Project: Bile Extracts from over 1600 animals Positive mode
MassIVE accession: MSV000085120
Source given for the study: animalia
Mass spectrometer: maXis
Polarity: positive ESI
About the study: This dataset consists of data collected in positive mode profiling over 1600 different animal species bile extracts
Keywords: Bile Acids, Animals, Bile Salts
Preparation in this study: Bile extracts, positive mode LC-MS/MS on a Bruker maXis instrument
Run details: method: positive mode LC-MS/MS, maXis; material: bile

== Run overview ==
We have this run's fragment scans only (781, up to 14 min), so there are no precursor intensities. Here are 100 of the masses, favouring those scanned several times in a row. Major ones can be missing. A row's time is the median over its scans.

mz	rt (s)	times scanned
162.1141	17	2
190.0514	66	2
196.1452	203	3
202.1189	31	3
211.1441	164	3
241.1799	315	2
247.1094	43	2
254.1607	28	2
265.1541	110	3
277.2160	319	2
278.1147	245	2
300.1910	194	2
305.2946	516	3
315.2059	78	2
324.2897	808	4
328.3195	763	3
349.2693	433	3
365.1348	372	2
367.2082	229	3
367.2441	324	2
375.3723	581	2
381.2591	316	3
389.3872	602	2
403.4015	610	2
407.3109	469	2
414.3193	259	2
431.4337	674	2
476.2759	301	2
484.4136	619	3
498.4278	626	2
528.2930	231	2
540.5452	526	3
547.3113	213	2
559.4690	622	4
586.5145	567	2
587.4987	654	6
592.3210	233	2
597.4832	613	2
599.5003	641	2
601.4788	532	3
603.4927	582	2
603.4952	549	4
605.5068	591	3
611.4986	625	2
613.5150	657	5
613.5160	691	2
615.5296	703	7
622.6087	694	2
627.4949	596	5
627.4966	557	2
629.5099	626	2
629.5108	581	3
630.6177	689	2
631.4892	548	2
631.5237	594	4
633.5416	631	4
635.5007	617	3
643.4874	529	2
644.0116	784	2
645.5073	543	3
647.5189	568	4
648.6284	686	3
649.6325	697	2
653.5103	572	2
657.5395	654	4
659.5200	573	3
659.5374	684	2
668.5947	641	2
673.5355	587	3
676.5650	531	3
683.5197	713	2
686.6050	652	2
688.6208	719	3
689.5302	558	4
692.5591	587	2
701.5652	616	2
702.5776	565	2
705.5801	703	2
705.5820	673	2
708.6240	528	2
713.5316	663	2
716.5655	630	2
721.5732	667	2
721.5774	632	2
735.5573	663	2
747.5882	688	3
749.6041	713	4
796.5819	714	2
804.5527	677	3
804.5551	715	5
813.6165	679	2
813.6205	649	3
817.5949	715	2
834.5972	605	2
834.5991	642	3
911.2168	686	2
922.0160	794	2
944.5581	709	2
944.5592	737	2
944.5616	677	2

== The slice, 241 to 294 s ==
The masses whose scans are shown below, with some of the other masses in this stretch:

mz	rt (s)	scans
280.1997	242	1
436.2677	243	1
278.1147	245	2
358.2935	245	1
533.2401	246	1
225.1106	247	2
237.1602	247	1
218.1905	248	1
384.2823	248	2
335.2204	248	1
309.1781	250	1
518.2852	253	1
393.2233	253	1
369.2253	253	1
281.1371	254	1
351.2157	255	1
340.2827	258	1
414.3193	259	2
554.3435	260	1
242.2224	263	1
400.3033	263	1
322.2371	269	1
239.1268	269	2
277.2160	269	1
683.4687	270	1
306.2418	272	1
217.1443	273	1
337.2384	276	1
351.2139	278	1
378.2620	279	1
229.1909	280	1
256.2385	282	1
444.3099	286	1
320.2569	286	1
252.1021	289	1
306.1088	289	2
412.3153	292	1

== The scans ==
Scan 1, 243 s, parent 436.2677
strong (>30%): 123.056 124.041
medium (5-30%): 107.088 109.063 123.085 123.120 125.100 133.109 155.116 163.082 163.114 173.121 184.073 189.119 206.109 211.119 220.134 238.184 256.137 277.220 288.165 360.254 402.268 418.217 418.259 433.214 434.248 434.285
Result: Mass differences fit H2O to 418.259.

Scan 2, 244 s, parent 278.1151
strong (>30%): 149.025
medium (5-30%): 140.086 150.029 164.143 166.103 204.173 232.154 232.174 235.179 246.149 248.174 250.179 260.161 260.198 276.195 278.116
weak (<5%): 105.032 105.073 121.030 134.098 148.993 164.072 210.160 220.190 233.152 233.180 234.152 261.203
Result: Ion C16H17NNaO2+, likely [M+Na]+ of C16H17NO2; structure open. This ion alone may not settle the call.
Assigned peaks: 164.072 = C9H10NO2+ (loss of C7H7Na) | 278.116 = C16H17NNaO2+ (precursor)

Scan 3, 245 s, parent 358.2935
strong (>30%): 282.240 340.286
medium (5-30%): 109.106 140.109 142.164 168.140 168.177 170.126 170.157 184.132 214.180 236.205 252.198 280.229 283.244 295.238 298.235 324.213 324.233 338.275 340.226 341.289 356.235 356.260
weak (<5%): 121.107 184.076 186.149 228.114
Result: Tentative composition C20H40NO4+.
Assigned peaks: 184.132 = C10H18NO2+ (loss of C10H22O2) | 186.149 = C10H20NO2+ (loss of C10H20O2) | 214.180 = C12H24NO2+ (loss of C8H16O2) | 280.229 = C17H30NO2+ | 282.240 = C17H32NO2+ (loss of C3H8O2) | 298.235 = C17H32NO3+ (loss of C3H8O) | 340.286 = C20H38NO3+ (loss of H2O)

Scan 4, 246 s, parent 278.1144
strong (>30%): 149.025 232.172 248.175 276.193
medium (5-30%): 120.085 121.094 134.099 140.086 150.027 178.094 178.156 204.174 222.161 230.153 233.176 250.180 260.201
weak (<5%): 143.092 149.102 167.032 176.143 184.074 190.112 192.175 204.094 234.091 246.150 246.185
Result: Tentative composition C16H17NNaO2+. This ion alone may not settle the call.

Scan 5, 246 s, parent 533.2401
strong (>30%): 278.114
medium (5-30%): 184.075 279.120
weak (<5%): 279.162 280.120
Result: Comes out with scan 2, and the two masses fit one molecule, C16H17NO2, as [M+Na]+ there and [2M+Na]+ here. Going by this scan only: Formula C32H31F3N2O2 ([M+H]+), rings plus double bonds: 17. No structure assigned.

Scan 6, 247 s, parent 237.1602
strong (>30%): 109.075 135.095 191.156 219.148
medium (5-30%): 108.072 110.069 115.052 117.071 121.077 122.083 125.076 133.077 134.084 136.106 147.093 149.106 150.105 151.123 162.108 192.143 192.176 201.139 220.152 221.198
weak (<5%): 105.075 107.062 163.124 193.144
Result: Tentative composition C13H21N2O2+.

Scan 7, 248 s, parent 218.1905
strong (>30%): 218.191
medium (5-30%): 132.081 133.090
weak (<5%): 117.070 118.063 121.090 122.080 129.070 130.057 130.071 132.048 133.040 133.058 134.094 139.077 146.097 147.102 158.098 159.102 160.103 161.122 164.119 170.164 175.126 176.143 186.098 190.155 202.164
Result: Ion C15H24N+, likely [M+H]+ of C15H23N; structure open.
Assigned peaks: 117.070 = C9H9+ (loss of C6H15N) | 132.081 = C9H10N+ (loss of C6H14) | 146.097 = C10H12N+ (loss of C5H12) | 218.191 = C15H24N+ (precursor)

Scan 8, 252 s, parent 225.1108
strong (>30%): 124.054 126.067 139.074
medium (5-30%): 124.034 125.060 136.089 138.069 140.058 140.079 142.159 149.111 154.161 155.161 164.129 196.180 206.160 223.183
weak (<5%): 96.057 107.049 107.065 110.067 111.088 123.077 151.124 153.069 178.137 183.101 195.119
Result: Tentative composition C12H17O4+.
Assigned peaks: 107.049 = C7H7O+ (loss of C5H10O3) | 125.060 = C7H9O2+ (loss of C5H8O2) | 139.074 = C8H11O2+ (loss of C4H6O2) | 153.069 = C12H9+ | 183.101 = C10H15O3+ (loss of C2H2O)

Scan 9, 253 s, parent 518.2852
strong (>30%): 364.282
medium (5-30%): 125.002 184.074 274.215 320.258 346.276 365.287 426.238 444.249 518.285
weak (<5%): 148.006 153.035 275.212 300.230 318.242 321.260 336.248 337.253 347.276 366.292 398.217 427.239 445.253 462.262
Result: Tentative composition C26H45O8S+. What was isolated is the M+1 isotope of that ion.

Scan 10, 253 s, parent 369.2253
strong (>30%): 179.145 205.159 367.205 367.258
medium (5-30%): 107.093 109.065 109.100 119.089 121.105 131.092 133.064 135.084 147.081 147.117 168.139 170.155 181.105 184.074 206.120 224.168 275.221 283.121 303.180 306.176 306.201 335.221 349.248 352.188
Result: Tentative composition C20H33O6+. Much of the strong signal is not assigned to this ion.

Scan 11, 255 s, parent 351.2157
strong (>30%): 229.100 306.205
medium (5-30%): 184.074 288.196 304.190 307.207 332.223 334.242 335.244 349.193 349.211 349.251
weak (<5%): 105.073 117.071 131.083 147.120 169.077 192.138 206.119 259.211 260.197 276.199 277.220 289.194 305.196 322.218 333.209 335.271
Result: Composition C20H31O5+; not identified further. This scan alone may not settle the call. Much of the strong signal is not assigned to this ion.

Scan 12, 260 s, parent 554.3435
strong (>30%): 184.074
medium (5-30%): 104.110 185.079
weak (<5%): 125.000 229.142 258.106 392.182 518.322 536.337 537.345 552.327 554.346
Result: Ion C26H53NO9P+, likely [M+H]+ of C26H52NO9P; structure open. Likely class: Glycerophospholipids.
Assigned peaks: 536.337 = C26H51NO8P+ (loss of H2O) | 554.346 = C26H53NO9P+ (precursor)
Structure candidates for C26H52NO9P [M+H]+, most likely first: CC(=O)OC(COCCCCCCCCCCCCCCCC(=O)O)COP(=O)([O-])OCC[N+](C)(C)C, p=0.09 | other, p=0.91

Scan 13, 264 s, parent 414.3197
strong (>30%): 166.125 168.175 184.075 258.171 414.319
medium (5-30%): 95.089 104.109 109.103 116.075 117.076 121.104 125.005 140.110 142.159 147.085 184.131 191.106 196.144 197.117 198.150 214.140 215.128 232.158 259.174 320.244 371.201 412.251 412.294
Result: Small ions: 168.175 C11H22N+, 142.159 C9H20N+.

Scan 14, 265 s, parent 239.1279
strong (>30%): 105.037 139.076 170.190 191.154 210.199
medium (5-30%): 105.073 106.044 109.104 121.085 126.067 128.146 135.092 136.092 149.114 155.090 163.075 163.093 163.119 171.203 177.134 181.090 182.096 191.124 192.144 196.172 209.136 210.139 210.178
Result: Composition C13H19O4+; not identified further. This scan alone may not settle the call. Much of the strong signal is not assigned to this ion.

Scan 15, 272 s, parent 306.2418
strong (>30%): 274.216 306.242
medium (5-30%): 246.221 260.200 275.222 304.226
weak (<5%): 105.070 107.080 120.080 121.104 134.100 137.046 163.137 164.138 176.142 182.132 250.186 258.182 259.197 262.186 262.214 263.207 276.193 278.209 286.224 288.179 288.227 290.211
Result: Composition C19H32NO2+; not identified further.
Assigned peaks: 120.080 = C8H10N+ (loss of C11H22O2) | 176.142 = C12H18N+ (loss of C7H14O2) | 246.221 = C17H28N+ (loss of C2H4O2) | 260.200 = C17H26NO+ (loss of C2H6O) | 262.214 = C17H28NO+ (loss of C2H4O) | 274.216 = C18H28NO+ (loss of CH4O) | 276.193 = C17H26NO2+ (loss of C2H6) | 278.209 = C17H28NO2+ (loss of C2H4) | 290.211 = C18H28NO2+ (loss of CH4) | 306.242 = C19H32NO2+ (precursor)

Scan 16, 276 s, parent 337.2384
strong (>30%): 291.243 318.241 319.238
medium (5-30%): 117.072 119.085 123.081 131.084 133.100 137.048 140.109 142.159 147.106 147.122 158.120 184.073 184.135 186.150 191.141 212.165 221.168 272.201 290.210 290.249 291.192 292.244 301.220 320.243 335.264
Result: Small ions: 147.122 C5H15N4O+, 142.159 C9H20N+.

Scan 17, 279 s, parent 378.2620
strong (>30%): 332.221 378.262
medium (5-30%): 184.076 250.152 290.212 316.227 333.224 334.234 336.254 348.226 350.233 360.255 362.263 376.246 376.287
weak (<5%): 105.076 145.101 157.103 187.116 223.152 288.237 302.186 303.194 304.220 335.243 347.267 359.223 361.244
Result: Composition C22H36NO4+; not identified further.
Assigned peaks: 184.076 = C12H10NO+ | 290.212 = C18H28NO2+ (loss of C4H8O2) | 316.227 = C20H30NO2+ (loss of C2H6O2) | 332.221 = C20H30NO3+ (loss of C2H6O) | 334.234 = C20H32NO3+ (loss of C2H4O) | 336.254 = C20H34NO3+ (loss of C2H2O) | 360.255 = C22H34NO3+ (loss of H2O) | 378.262 = C22H36NO4+ (precursor)

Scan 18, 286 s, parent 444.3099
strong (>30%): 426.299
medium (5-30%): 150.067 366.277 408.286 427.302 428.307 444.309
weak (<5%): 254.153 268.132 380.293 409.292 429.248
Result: Ion C27H42NO4+, likely [M+H]+ of C27H41NO4; structure open.
Assigned peaks: 254.153 = C17H20NO+ (loss of C10H22O3) | 366.277 = C25H36NO+ (loss of C2H6O3) | 380.293 = C26H38NO+ (loss of CH2O2 + H2O) | 408.286 = C27H38NO2+ (loss of 2 H2O) | 426.299 = C27H40NO3+ (loss of H2O) | 444.309 = C27H42NO4+ (precursor)

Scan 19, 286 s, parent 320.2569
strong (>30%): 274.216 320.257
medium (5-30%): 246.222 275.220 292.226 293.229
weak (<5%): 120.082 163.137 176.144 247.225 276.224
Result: Ion C20H34NO2+, likely [M+H]+ of C20H33NO2; structure open.
Assigned peaks: 176.144 = C12H18N+ (loss of C8H16O2) | 246.222 = C17H28N+ (loss of C3H6O2) | 274.216 = C18H28NO+ (loss of C2H6O) | 292.226 = C18H30NO2+ (loss of C2H4) | 320.257 = C20H34NO2+ (precursor)

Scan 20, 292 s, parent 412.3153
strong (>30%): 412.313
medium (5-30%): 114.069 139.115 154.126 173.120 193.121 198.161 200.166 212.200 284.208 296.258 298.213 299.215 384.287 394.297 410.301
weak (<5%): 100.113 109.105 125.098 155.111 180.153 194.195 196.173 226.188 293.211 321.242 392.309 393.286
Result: Formula candidates: C22H42N3O4+ 0.27. Mass differences fit HF to 392.309, C2H4 to 384.287. Small ions: 100.113 C6H14N+.

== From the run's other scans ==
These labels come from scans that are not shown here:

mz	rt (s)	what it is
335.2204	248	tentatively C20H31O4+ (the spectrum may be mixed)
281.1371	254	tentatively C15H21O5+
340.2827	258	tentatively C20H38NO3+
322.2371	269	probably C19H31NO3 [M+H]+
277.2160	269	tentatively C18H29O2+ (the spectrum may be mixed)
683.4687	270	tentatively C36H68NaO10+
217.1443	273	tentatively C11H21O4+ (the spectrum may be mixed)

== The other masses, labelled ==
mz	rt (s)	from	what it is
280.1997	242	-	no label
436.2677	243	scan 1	no label
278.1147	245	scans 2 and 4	probably C16H17NO2 [M+Na]+
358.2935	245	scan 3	tentatively C20H40NO4+
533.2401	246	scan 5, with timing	probably C32H31F3N2O2 [M+H]+, though it may just be [2M+Na]+ of the molecule that gives 278.1147 (C16H17NO2)
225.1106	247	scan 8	tentatively C12H17O4+
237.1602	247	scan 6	tentatively C13H21N2O2+
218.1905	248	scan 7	probably C15H23N [M+H]+
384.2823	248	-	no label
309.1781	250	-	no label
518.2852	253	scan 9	perhaps an isotope peak of C26H45O8S+
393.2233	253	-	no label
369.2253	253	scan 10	tentatively C20H33O6+ (the spectrum may be mixed)
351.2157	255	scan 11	probably C20H31O5+ (the spectrum may be mixed)
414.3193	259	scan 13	no label
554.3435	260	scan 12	probably C26H52NO9P [M+H]+
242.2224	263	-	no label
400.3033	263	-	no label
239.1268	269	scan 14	probably C13H19O4+ (the spectrum may be mixed)
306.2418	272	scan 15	C19H32NO2+
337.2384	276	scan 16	no label
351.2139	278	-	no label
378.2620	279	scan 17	C22H36NO4+
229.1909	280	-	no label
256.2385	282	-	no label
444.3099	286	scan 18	probably C27H41NO4 [M+H]+
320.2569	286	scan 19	probably C20H33NO2 [M+H]+
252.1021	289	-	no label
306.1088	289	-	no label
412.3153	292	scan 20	no label